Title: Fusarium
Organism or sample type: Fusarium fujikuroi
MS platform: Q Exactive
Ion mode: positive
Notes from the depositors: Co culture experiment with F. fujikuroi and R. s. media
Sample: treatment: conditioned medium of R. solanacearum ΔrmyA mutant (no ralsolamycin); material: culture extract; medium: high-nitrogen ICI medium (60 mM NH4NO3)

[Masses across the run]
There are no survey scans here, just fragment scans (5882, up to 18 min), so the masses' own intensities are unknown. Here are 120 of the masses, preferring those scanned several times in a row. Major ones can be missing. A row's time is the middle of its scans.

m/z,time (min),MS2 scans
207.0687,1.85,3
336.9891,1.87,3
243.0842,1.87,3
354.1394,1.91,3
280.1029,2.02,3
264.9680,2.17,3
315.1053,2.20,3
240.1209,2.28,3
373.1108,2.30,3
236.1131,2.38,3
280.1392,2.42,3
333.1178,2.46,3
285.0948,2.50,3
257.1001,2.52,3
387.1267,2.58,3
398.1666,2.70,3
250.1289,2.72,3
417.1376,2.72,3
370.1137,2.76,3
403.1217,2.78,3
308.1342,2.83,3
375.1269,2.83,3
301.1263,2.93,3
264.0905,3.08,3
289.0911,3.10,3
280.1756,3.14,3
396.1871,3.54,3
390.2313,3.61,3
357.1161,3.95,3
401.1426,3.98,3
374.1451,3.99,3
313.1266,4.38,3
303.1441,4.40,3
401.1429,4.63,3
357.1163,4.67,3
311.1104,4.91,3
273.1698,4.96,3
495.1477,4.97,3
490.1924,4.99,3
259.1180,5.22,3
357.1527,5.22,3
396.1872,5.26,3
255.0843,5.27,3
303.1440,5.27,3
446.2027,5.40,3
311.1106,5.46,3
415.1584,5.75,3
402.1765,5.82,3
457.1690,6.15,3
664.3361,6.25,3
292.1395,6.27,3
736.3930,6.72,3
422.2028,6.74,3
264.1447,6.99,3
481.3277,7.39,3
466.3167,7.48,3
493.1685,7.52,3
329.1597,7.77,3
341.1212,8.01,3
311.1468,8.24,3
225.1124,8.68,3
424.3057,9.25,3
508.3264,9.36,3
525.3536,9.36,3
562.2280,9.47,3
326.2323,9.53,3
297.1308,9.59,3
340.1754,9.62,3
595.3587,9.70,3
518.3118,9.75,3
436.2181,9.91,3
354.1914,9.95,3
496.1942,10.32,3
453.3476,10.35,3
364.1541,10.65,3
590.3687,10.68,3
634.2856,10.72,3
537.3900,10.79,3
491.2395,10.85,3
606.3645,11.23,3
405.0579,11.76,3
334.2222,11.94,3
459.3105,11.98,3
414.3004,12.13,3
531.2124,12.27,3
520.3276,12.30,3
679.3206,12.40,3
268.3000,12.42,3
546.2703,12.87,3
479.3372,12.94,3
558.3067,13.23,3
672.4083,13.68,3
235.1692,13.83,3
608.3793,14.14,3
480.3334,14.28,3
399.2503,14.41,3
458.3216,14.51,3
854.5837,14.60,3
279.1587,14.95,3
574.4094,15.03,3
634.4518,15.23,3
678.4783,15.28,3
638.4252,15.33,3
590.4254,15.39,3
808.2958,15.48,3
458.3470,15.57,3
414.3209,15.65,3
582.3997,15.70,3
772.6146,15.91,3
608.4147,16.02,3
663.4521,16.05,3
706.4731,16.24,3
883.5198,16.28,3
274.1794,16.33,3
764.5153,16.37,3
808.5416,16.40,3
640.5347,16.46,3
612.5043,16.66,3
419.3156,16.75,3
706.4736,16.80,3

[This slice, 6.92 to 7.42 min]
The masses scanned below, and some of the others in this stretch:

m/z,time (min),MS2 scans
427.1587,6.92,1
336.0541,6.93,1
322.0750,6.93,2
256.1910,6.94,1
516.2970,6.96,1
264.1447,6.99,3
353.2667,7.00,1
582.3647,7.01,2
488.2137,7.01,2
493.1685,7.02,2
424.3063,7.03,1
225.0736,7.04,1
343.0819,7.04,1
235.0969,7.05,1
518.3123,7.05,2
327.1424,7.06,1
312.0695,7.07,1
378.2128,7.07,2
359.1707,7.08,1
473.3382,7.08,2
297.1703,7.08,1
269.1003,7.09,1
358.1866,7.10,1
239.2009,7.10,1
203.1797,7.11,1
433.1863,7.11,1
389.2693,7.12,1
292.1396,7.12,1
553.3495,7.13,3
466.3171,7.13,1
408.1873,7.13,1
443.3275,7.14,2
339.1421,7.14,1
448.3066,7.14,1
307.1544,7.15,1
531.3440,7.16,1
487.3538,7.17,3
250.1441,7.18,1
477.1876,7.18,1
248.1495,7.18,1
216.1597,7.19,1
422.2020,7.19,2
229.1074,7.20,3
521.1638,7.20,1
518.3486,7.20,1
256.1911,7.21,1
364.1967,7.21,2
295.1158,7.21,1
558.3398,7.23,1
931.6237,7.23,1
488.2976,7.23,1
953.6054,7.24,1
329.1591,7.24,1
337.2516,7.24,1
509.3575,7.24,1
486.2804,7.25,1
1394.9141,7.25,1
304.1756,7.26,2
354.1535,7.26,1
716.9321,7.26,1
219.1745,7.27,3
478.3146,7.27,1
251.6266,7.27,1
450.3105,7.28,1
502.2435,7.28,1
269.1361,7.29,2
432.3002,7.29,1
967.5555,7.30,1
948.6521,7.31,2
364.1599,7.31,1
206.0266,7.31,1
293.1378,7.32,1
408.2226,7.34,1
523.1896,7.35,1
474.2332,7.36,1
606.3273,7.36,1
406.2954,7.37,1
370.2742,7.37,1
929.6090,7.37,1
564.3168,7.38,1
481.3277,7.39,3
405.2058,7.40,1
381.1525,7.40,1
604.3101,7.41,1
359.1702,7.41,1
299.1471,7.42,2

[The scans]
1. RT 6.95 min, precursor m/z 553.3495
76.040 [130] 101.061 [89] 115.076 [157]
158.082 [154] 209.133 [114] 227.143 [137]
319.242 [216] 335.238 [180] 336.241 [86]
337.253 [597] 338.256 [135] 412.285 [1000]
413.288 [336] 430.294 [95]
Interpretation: Tentative composition C29H49N2O8+.
Annotated peaks: 412.285 C26H38NO3+ | 227.143 C16H19O+ | 209.133 C16H17+ | 158.082 C7H12NO3+ | 115.076 C6H11O2+ | 101.061 C5H9O2+ | 76.040 C2H6NO2+

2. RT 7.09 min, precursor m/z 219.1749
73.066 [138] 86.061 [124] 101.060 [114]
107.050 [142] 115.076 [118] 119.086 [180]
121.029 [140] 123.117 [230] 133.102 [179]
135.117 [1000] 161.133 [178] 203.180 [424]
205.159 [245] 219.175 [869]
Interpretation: Composition C15H23O+; not identified further.
Annotated peaks: 219.175 precursor | 205.159 C14H21O+ (CH2 lost) | 161.133 C12H17+ (C3H6O lost) | 135.117 C10H15+ (C5H8O lost) | 133.102 C10H13+ (C5H10O lost) | 123.117 C9H15+ (C6H8O lost) | 119.086 C9H11+ | 107.050 C7H7O+ | 73.066 C4H9O+
Chance of each structure for C15H24O2 [M+H-H2O]+: 2,6-di-tert-butyl-4-methoxyphenol, COc1cc(C(C)(C)C)c(O)c(C(C)(C)C)c1 12% | 3,5-Di-tert-butyl-4-hydroxybenzyl alcohol, CC(C)(C)c1cc(CO)cc(C(C)(C)C)c1O 10% | something else 78%

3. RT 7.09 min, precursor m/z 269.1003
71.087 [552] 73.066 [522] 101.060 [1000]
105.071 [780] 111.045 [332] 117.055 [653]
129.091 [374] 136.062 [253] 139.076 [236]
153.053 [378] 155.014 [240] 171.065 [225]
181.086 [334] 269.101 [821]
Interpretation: Small ions: 117.055 C5H9O3+, 105.071 C8H9+, 101.060 C5H9O2+, 73.066 C4H9O+, 71.087 C5H11+. Formula: undetermined. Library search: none.

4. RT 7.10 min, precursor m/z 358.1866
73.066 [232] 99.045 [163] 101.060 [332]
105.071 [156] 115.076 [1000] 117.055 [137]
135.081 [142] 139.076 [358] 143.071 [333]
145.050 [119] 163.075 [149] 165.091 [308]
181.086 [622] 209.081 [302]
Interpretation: Tentative formulas, best first: C17H28NO7+ 0.73. Top candidate: [M+NH4]+ of C17H24O7. If C17H28NO7+: fragments: 209.081 C11H13O4+, 181.086 C10H13O3+, 165.091 C10H13O2+, 163.075 C10H11O2+, 145.050 C6H9O4+, 139.076 C8H11O2+, 135.081 C9H11O+, 117.055 C5H9O3+, 115.076 C6H11O2+, 105.071 C8H9+, 101.060 C5H9O2+, 99.045 C5H7O2+, 73.066 C4H9O+. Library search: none.

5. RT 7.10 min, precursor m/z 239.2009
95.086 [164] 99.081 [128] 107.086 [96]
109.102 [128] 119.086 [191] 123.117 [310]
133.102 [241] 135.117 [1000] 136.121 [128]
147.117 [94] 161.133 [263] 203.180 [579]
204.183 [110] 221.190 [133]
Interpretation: Ion C15H27O2+, likely [M+H]+ of C15H26O2; structure open.
Annotated peaks: 221.190 C15H25O+ (H2O lost) | 203.180 C15H23+ (2 H2O lost) | 161.133 C12H17+ | 135.117 C10H15+ | 123.117 C9H15+ | 119.086 C9H11+ | 109.102 C8H13+ | 107.086 C8H11+ | 99.081 C6H11O+ | 95.086 C7H11+
Chance of each structure for C15H26O2 [M+H]+: Bisabolol oxide A, CC1=CCC(C2(C)CCC(O)C(C)(C)O2)CC1 22% | Bisabolol oxide B, CC1=CCC(C2(C)CCC(C(C)(C)O)O2)CC1 7% | Armillariol A, CC1=CCC(C(C)=CCC(O)C(C)(C)O)CC1 5% | something else 66%

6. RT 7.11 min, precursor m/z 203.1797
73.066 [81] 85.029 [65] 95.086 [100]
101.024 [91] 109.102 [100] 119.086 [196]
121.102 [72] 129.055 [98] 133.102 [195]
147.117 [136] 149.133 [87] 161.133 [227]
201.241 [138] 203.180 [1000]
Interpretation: Composition C15H23+; not identified further.
Annotated peaks: 203.180 precursor | 161.133 C12H17+ (C3H6 lost) | 149.133 C11H17+ (C4H6 lost) | 147.117 C11H15+ (C4H8 lost) | 133.102 C10H13+ (C5H10 lost) | 121.102 C9H13+ (C6H10 lost) | 119.086 C9H11+ (C6H12 lost) | 109.102 C8H13+ (C7H10 lost) | 95.086 C7H11+

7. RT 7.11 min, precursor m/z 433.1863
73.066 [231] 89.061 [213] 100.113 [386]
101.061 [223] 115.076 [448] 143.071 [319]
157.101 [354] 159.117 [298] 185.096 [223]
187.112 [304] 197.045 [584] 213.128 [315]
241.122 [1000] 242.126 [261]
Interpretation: Tentative composition C23H29O8+.
Annotated peaks: 241.122 C16H17O2+ | 213.128 C15H17O+ | 197.045 C9H9O5+ | 187.112 C13H15O+ | 185.096 C13H13O+ | 159.117 C12H15+ | 157.101 C12H13+ | 115.076 C6H11O2+ | 101.061 C5H9O2+ | 89.061 C4H9O2+ | 73.066 C4H9O+

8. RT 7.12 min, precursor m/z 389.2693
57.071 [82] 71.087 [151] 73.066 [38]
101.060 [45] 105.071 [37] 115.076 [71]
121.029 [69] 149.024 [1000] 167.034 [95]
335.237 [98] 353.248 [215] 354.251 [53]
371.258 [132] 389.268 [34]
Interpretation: Composition C24H37O4+; not identified further.
Annotated peaks: 389.268 precursor | 371.258 C24H35O3+ (H2O lost) | 353.248 C24H33O2+ (2 H2O lost) | 335.237 C24H31O+ (3 H2O lost) | 167.034 C8H7O4+ | 149.024 C8H5O3+ | 121.029 C7H5O2+ | 115.076 C6H11O2+ | 101.060 C5H9O2+ | 71.087 C5H11+ | 57.071 C4H9+

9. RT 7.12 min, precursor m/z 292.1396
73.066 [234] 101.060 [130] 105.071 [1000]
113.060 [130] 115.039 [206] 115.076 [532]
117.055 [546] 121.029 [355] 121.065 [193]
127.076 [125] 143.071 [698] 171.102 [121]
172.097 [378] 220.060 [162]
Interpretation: Tentative formulas, best first: C12H22NO7+ 0.69. If C12H22NO7+: fragment formulas: 172.097 C8H14NO3+, 171.102 C9H15O3+, 127.076 C7H11O2+, 121.065 C8H9O+, 121.029 C7H5O2+, 117.055 C5H9O3+, 115.076 C6H11O2+, 115.039 C5H7O3+, 113.060 C6H9O2+, 105.071 C8H9+, 101.060 C5H9O2+, 73.066 C4H9O+. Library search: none.

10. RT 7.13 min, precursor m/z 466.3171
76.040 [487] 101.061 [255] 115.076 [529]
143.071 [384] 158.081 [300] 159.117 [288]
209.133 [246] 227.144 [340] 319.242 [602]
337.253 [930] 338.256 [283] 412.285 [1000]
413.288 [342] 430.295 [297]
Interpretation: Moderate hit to glycocholic acid, CC(CCC(=O)NCC(=O)O)C1CCC2C3C(O)CC4CC(O)CCC4(C)C3CC(O)C12C; C26H43NO6 as [M+H]+. The formula is firmer than the structure. Alternative with the same formula: glycohyocholic acid (CC(CCC(=O)NCC(=O)O)C1CCC2C3C(O)C(O)C4CC(O)CCC4(C)C3CCC12C). (Steroids and steroid derivatives).
Annotated peaks: 430.295 C26H40NO4+ (2 H2O lost) | 412.285 C26H38NO3+ (3 H2O lost) | 337.253 C24H33O+ | 319.242 C24H31+ | 227.144 C16H19O+ | 209.133 C16H17+ | 159.117 C12H15+ | 158.081 C7H12NO3+ | 76.040 C2H6NO2+

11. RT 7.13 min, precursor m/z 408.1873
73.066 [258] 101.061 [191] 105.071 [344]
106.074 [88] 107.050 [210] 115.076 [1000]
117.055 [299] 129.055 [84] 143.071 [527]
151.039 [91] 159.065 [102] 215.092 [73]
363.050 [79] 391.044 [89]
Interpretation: Tentative formulas, best first: C17H30NO10+ 0.58. Top candidate: [M+NH4]+ of C17H26O10. If C17H30NO10+: fragment formulas: 215.092 C10H15O5+, 159.065 C7H11O4+, 151.039 C8H7O3+, 129.055 C6H9O3+, 117.055 C5H9O3+, 115.076 C6H11O2+, 107.050 C7H7O+, 105.071 C8H9+, 101.061 C5H9O2+, 73.066 C4H9O+. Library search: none.

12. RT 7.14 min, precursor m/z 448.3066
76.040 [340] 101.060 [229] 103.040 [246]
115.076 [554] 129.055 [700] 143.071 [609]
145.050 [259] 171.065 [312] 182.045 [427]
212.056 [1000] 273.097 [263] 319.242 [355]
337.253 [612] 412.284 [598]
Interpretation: Composition C26H42NO5+; not identified further.
Annotated peaks: 412.284 C26H38NO3+ (2 H2O lost) | 337.253 C24H33O+ | 319.242 C24H31+ | 212.056 C9H10NO5+ | 182.045 C8H8NO4+ | 171.065 C8H11O4+ | 145.050 C6H9O4+ | 129.055 C6H9O3+ | 115.076 C6H11O2+ | 103.040 C4H7O3+ | 101.060 C5H9O2+ | 76.040 C2H6NO2+

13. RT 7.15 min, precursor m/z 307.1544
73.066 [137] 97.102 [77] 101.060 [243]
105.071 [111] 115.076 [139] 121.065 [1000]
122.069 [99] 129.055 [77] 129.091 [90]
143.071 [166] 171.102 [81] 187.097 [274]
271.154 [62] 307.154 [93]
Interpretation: Ion C17H23O5+, likely [M+H]+ of C17H22O5; structure open.
Annotated peaks: 307.154 precursor | 187.097 C9H15O4+ | 171.102 C9H15O3+ | 129.091 C7H13O2+ | 129.055 C6H9O3+ | 121.065 C8H9O+ | 115.076 C6H11O2+ | 105.071 C8H9+ | 101.060 C5H9O2+ | 97.102 C7H13+ | 73.066 C4H9O+

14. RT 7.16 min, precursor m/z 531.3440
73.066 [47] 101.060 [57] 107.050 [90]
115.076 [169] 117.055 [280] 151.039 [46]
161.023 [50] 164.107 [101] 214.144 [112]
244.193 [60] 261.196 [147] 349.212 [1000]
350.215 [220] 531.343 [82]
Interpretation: Small ions: 117.055 C5H9O3+, 101.060 C5H9O2+. Formula: undetermined. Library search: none.

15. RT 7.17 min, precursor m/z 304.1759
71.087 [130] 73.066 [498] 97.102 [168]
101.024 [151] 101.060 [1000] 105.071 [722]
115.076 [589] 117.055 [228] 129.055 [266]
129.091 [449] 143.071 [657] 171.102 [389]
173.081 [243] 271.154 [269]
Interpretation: Precursor ion composition C14H26NO6+; no structure assigned.
Annotated peaks: 173.081 C8H13O4+ | 171.102 C9H15O3+ | 129.091 C7H13O2+ | 129.055 C6H9O3+ | 117.055 C5H9O3+ | 115.076 C6H11O2+ | 105.071 C8H9+ | 101.060 C5H9O2+ | 101.024 C4H5O3+ | 97.102 C7H13+ | 73.066 C4H9O+ | 71.087 C5H11+

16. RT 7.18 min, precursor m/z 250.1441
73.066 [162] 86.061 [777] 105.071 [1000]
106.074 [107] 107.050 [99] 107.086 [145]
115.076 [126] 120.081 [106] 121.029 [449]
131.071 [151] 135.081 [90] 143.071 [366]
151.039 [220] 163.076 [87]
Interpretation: Tentative composition C14H20NO3+.
Annotated peaks: 163.076 C10H11O2+ (C4H9NO lost) | 151.039 C8H7O3+ (C6H13N lost) | 135.081 C9H11O+ | 131.071 C6H11O3+ | 121.029 C7H5O2+ | 120.081 C8H10N+ | 115.076 C6H11O2+ | 107.086 C8H11+ | 107.050 C7H7O+ | 105.071 C8H9+ | 86.061 C4H8NO+ | 73.066 C4H9O+

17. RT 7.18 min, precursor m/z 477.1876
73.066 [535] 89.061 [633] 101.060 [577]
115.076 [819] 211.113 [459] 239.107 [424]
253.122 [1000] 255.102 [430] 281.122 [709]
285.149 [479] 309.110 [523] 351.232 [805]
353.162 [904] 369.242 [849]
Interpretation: Small ions: 101.060 C5H9O2+, 89.061 C4H9O2+, 73.066 C4H9O+. Possible markers: 89.061 (polyethylene glycol unit). Formula: undetermined. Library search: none.

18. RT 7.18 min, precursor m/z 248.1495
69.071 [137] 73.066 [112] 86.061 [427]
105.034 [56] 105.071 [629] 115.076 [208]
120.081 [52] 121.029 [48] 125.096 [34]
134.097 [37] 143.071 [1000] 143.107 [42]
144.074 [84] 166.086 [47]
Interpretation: Tentative composition C11H22NO5+.
Annotated peaks: 166.086 C9H12NO2+ | 143.107 C8H15O2+ | 121.029 C7H5O2+ | 115.076 C6H11O2+ | 105.071 C8H9+ | 105.034 C7H5O+ | 73.066 C4H9O+ | 69.071 C5H9+

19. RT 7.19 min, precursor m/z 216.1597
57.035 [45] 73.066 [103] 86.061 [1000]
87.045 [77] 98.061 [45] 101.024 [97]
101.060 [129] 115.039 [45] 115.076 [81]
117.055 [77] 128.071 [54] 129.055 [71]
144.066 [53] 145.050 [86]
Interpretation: Ion C11H22NO3+, likely [M+H]+ of C11H21NO3; structure open. Class: Carboxylic acids and derivatives.
Annotated peaks: 144.066 C6H10NO3+ (C5H12 lost) | 129.055 C6H9O3+ (C5H13N lost) | 128.071 C6H10NO2+ (C5H12O lost) | 117.055 C5H9O3+ (C6H13N lost) | 115.076 C6H11O2+ | 115.039 C5H7O3+ | 101.060 C5H9O2+ | 101.024 C4H5O3+ | 98.061 C5H8NO+ | 87.045 C4H7O2+ | 86.061 C4H8NO+ | 73.066 C4H9O+ | 57.035 C3H5O+

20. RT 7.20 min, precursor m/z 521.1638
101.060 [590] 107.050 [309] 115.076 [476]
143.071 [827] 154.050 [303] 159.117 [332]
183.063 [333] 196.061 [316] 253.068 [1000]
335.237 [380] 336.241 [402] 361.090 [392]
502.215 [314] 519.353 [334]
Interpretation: Small ions: 159.117 C12H15+. Formula: undetermined. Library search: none.

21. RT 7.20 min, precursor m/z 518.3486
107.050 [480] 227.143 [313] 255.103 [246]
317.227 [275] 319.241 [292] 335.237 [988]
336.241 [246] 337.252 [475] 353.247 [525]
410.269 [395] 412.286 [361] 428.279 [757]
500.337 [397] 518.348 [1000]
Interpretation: Formula: undetermined. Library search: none.

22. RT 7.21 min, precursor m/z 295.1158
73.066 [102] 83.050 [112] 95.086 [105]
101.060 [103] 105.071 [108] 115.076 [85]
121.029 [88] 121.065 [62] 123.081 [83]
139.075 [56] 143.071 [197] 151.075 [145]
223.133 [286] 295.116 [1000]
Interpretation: Ion C13H20NaO6+, likely [M+Na]+ of C13H20O6; structure open. Another ion of the same compound would help confirm this.
Annotated peaks: 295.116 precursor | 151.075 C9H11O2+ | 139.075 C8H11O2+ | 123.081 C8H11O+ | 121.065 C8H9O+ | 121.029 C7H5O2+ | 115.076 C6H11O2+ | 105.071 C8H9+ | 101.060 C5H9O2+ | 95.086 C7H11+ | 83.050 C5H7O+ | 73.066 C4H9O+

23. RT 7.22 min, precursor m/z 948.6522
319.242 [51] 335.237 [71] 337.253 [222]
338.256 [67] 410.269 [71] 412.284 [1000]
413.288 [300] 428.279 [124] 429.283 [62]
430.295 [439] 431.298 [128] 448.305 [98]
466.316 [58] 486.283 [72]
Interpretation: Likely glycocholic acid, CC(CCC(=O)NCC(=O)O)C1CCC2C3C(O)CC4CC(O)CCC4(C)C3CC(O)C12C or a close isomer (C26H43NO6, [2M+NH4]+). Another ion of the same compound would help confirm this.
Annotated peaks: 335.237 C24H31O+ | 319.242 C24H31+

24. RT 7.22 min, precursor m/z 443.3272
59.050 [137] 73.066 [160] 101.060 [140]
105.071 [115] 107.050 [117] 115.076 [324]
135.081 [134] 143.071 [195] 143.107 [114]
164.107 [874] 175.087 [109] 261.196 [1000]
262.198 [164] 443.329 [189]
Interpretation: Tentative formulas, best first: C27H43N2O3+ 0.51. Top candidate: [M+H]+ of C27H42N2O3. If C27H43N2O3+: fragment formulas: 261.196 C16H25N2O+, 175.087 C10H11N2O+, 164.107 C10H14NO+, 143.107 C8H15O2+, 135.081 C9H11O+, 115.076 C6H11O2+, 107.050 C7H7O+, 105.071 C8H9+, 101.060 C5H9O2+, 73.066 C4H9O+, 59.050 C3H7O+. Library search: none.

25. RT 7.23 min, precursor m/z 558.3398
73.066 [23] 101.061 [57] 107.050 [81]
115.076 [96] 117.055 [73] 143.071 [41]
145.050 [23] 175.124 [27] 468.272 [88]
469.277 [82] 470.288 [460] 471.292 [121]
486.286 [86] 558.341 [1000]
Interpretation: Ion C30H49NNaO7+, likely [M+Na]+ of C30H49NO7; structure open. Another ion of the same compound would help confirm this.
Annotated peaks: 558.341 precursor | 470.288 C26H41NNaO5+ (C4H8O2 lost) | 468.272 C26H39NNaO5+ (C4H10O2 lost) | 145.050 C6H9O4+ | 117.055 C5H9O3+ | 115.076 C6H11O2+ | 107.050 C7H7O+ | 101.061 C5H9O2+ | 73.066 C4H9O+

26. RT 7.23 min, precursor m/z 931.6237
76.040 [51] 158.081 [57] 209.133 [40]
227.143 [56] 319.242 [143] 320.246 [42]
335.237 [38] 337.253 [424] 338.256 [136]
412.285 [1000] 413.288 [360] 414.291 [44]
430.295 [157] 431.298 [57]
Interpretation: Appears at about the same time as scan 23, and together they fit one molecule, C26H43NO6, as [2M+NH4]+ there and [2M+H]+ here. The ion is then C52H87N2O12+.
Annotated peaks: 430.295 C26H40NO4+ | 412.285 C26H38NO3+ | 337.253 C24H33O+ | 319.242 C24H31+ | 227.143 C16H19O+ | 158.081 C7H12NO3+ | 76.040 C2H6NO2+

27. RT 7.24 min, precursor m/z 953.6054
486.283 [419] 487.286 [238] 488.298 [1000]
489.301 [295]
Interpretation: Comes out with scan 23, and the two masses fit one molecule, C26H43NO6, as [2M+NH4]+ there and [2M+Na]+ here. The ion is then C52H86N2NaO12+.

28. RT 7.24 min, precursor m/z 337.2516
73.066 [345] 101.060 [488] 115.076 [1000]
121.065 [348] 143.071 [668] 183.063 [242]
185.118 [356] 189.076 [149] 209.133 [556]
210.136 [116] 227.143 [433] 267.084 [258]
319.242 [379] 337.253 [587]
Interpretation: Tentative composition C24H33O+. Possibly formed in the source. Much of the strong signal is not assigned to this ion.

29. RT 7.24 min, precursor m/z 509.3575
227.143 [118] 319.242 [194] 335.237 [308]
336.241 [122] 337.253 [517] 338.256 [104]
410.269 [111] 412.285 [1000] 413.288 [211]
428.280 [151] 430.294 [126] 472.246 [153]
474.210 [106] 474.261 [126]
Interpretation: Formula: undetermined. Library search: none.

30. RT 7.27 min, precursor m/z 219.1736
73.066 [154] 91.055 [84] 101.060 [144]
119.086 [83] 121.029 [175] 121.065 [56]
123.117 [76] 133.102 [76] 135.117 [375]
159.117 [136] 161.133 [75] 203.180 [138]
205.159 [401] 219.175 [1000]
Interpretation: Composition C15H23O+; not identified further.
Annotated peaks: 219.175 precursor | 205.159 C14H21O+ (CH2 lost) | 161.133 C12H17+ (C3H6O lost) | 159.117 C12H15+ (C3H8O lost) | 135.117 C10H15+ (C5H8O lost) | 133.102 C10H13+ (C5H10O lost) | 123.117 C9H15+ (C6H8O lost) | 121.065 C8H9O+ (C7H14 lost) | 119.086 C9H11+ | 91.055 C7H7+ | 73.066 C4H9O+
Chance of each structure for C15H24O2 [M+H-H2O]+: 2,6-di-tert-butyl-4-methoxyphenol, COc1cc(C(C)(C)C)c(O)c(C(C)(C)C)c1 12% | 3,5-Di-tert-butyl-4-hydroxybenzyl alcohol, CC(C)(C)c1cc(CO)cc(C(C)(C)C)c1O 10% | something else 78%

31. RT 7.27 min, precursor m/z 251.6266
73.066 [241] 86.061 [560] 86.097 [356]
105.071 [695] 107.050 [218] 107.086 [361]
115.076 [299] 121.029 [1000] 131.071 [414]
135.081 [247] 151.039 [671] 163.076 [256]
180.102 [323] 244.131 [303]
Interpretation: Formula: undetermined. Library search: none.

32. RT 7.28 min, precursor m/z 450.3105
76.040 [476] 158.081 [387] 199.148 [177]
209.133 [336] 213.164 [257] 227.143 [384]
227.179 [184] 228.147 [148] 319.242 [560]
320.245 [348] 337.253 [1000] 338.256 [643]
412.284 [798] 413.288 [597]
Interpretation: Likely glycocholic acid, CC(CCC(=O)NCC(=O)O)C1CCC2C3C(O)CC4CC(O)CCC4(C)C3CC(O)C12C or a close isomer (C26H43NO6, [M+H-H2O]+). The selected precursor is its M+2 isotope peak.

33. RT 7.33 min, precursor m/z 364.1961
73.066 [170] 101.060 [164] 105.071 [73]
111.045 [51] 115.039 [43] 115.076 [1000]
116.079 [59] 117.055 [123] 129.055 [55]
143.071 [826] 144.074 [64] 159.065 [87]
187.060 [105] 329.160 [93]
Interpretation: Ion C16H30NO8+, likely [M+NH4]+ of C16H26O8; structure open.
Annotated peaks: 329.160 C16H25O7+ (H2O + NH3 lost) | 187.060 C8H11O5+ | 159.065 C7H11O4+ | 129.055 C6H9O3+ | 117.055 C5H9O3+ | 115.076 C6H11O2+ | 115.039 C5H7O3+ | 111.045 C6H7O2+ | 105.071 C8H9+ | 101.060 C5H9O2+ | 73.066 C4H9O+

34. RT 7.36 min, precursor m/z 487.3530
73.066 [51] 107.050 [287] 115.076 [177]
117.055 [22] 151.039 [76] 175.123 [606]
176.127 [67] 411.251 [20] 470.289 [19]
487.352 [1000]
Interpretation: Small ions: 73.066 C4H9O+. Tentative formulas, best first: C29H47N2O4+ 0.29. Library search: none.

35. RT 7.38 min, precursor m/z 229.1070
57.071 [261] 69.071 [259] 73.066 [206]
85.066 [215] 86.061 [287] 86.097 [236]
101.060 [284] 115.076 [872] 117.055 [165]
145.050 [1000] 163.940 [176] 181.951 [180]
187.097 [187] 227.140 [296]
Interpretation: Precursor loses C2H2O to 187.097. Small ions: 117.055 C5H9O3+, 101.060 C5H9O2+, 86.097 C5H12N+, 86.061 C4H8NO+, 85.066 C5H9O+, 73.066 C4H9O+, 69.071 C5H9+, 57.071 C4H9+. Possible markers: 86.097 (leucine or isoleucine immonium). Formula: undetermined. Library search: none.

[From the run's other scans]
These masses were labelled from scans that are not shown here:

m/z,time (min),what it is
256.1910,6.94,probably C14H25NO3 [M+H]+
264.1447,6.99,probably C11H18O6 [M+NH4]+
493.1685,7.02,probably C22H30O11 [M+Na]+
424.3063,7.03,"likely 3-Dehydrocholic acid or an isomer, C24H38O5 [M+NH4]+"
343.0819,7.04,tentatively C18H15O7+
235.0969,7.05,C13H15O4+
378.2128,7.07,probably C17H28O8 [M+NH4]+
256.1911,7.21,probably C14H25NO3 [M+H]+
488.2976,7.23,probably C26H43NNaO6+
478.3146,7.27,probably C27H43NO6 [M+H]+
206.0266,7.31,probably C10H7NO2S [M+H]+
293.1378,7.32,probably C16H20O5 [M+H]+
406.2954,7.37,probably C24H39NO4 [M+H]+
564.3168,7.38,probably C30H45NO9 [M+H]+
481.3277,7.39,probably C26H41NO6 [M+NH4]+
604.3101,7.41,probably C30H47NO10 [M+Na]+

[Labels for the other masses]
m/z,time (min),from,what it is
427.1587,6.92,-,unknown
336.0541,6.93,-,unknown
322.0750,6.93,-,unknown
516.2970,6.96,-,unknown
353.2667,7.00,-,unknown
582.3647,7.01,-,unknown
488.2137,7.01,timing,probably [M+NH4]+ of the molecule that gives 493.1685 (C22H30O11)
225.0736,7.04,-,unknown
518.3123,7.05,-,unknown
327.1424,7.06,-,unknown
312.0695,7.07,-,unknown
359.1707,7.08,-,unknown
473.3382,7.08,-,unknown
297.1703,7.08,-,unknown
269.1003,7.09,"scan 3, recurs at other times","unknown (perhaps background, or a peak's tail)"
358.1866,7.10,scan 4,unknown
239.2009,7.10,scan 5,probably C15H26O2 [M+H]+
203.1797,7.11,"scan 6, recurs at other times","C15H23+ (perhaps background, or a peak's tail)"
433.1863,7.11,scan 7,tentatively C23H29O8+
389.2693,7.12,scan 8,C24H37O4+
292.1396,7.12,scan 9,unknown
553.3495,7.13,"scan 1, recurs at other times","tentatively C29H49N2O8+ (perhaps background, or a peak's tail)"
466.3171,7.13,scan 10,"tentatively glycocholic acid or an isomer, C26H43NO6 [M+H]+"
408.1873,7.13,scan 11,unknown
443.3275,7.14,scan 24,unknown
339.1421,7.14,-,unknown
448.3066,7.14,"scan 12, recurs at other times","C26H42NO5+ (perhaps background, or a peak's tail)"
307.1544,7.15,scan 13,probably C17H22O5 [M+H]+
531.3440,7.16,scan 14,unknown
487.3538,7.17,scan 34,unknown
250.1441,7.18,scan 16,tentatively C14H20NO3+
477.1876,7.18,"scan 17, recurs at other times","unknown (perhaps background, or a peak's tail)"
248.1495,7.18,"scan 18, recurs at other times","tentatively C11H22NO5+ (perhaps background, or a peak's tail)"
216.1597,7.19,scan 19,probably C11H21NO3 [M+H]+
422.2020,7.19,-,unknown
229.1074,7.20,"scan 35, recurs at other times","unknown (perhaps background, or a peak's tail)"
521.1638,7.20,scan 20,unknown
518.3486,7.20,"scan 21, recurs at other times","unknown (perhaps background, or a peak's tail)"
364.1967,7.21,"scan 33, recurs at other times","probably C16H26O8 [M+NH4]+ (perhaps background, or a peak's tail)"
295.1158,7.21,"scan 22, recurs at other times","probably C13H20O6 [M+Na]+ (perhaps background, or a peak's tail)"
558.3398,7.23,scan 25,probably C30H49NO7 [M+Na]+
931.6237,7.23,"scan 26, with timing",probably [2M+H]+ of the molecule that gives 948.6521 (likely glycocholic acid or an isomer)
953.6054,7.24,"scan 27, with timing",probably [2M+Na]+ of the molecule that gives 948.6521 (likely glycocholic acid or an isomer)
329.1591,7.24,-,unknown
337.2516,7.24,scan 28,tentatively C24H33O+ (the spectrum may be mixed)
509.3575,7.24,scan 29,unknown
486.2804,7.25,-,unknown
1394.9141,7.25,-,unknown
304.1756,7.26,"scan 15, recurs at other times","C14H26NO6+ (perhaps background, or a peak's tail)"
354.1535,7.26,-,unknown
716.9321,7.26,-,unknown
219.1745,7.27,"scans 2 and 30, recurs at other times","C15H23O+ (perhaps background, or a peak's tail)"
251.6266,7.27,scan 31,unknown
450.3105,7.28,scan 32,perhaps an isotope peak of C26H42NO5+
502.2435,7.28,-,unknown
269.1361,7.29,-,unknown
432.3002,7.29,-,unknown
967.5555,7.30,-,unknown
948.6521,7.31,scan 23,"likely glycocholic acid or an isomer, C26H43NO6 [2M+NH4]+"
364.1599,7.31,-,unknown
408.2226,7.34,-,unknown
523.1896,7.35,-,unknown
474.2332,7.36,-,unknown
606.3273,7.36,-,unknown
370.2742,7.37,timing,probably [M+H-2H2O]+ of the molecule that gives 406.2954 (C24H39NO4)
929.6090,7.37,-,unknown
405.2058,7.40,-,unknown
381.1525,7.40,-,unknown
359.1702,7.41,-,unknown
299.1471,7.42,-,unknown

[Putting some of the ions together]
- At 7.02 min, 2 masses probably come from one molecule, C22H30O11: 493.1685 [M+Na]+ and 488.2137 [M+NH4]+.
- At 7.31 min, 3 masses probably come from one molecule, likely glycocholic acid or an isomer (C26H43NO6): 948.6521 [2M+NH4]+, 931.6237 [2M+H]+ and 953.6054 [2M+Na]+.
- At 7.37 min, 2 masses probably come from one molecule, C24H39NO4: 406.2954 [M+H]+ and 370.2742 [M+H-2H2O]+.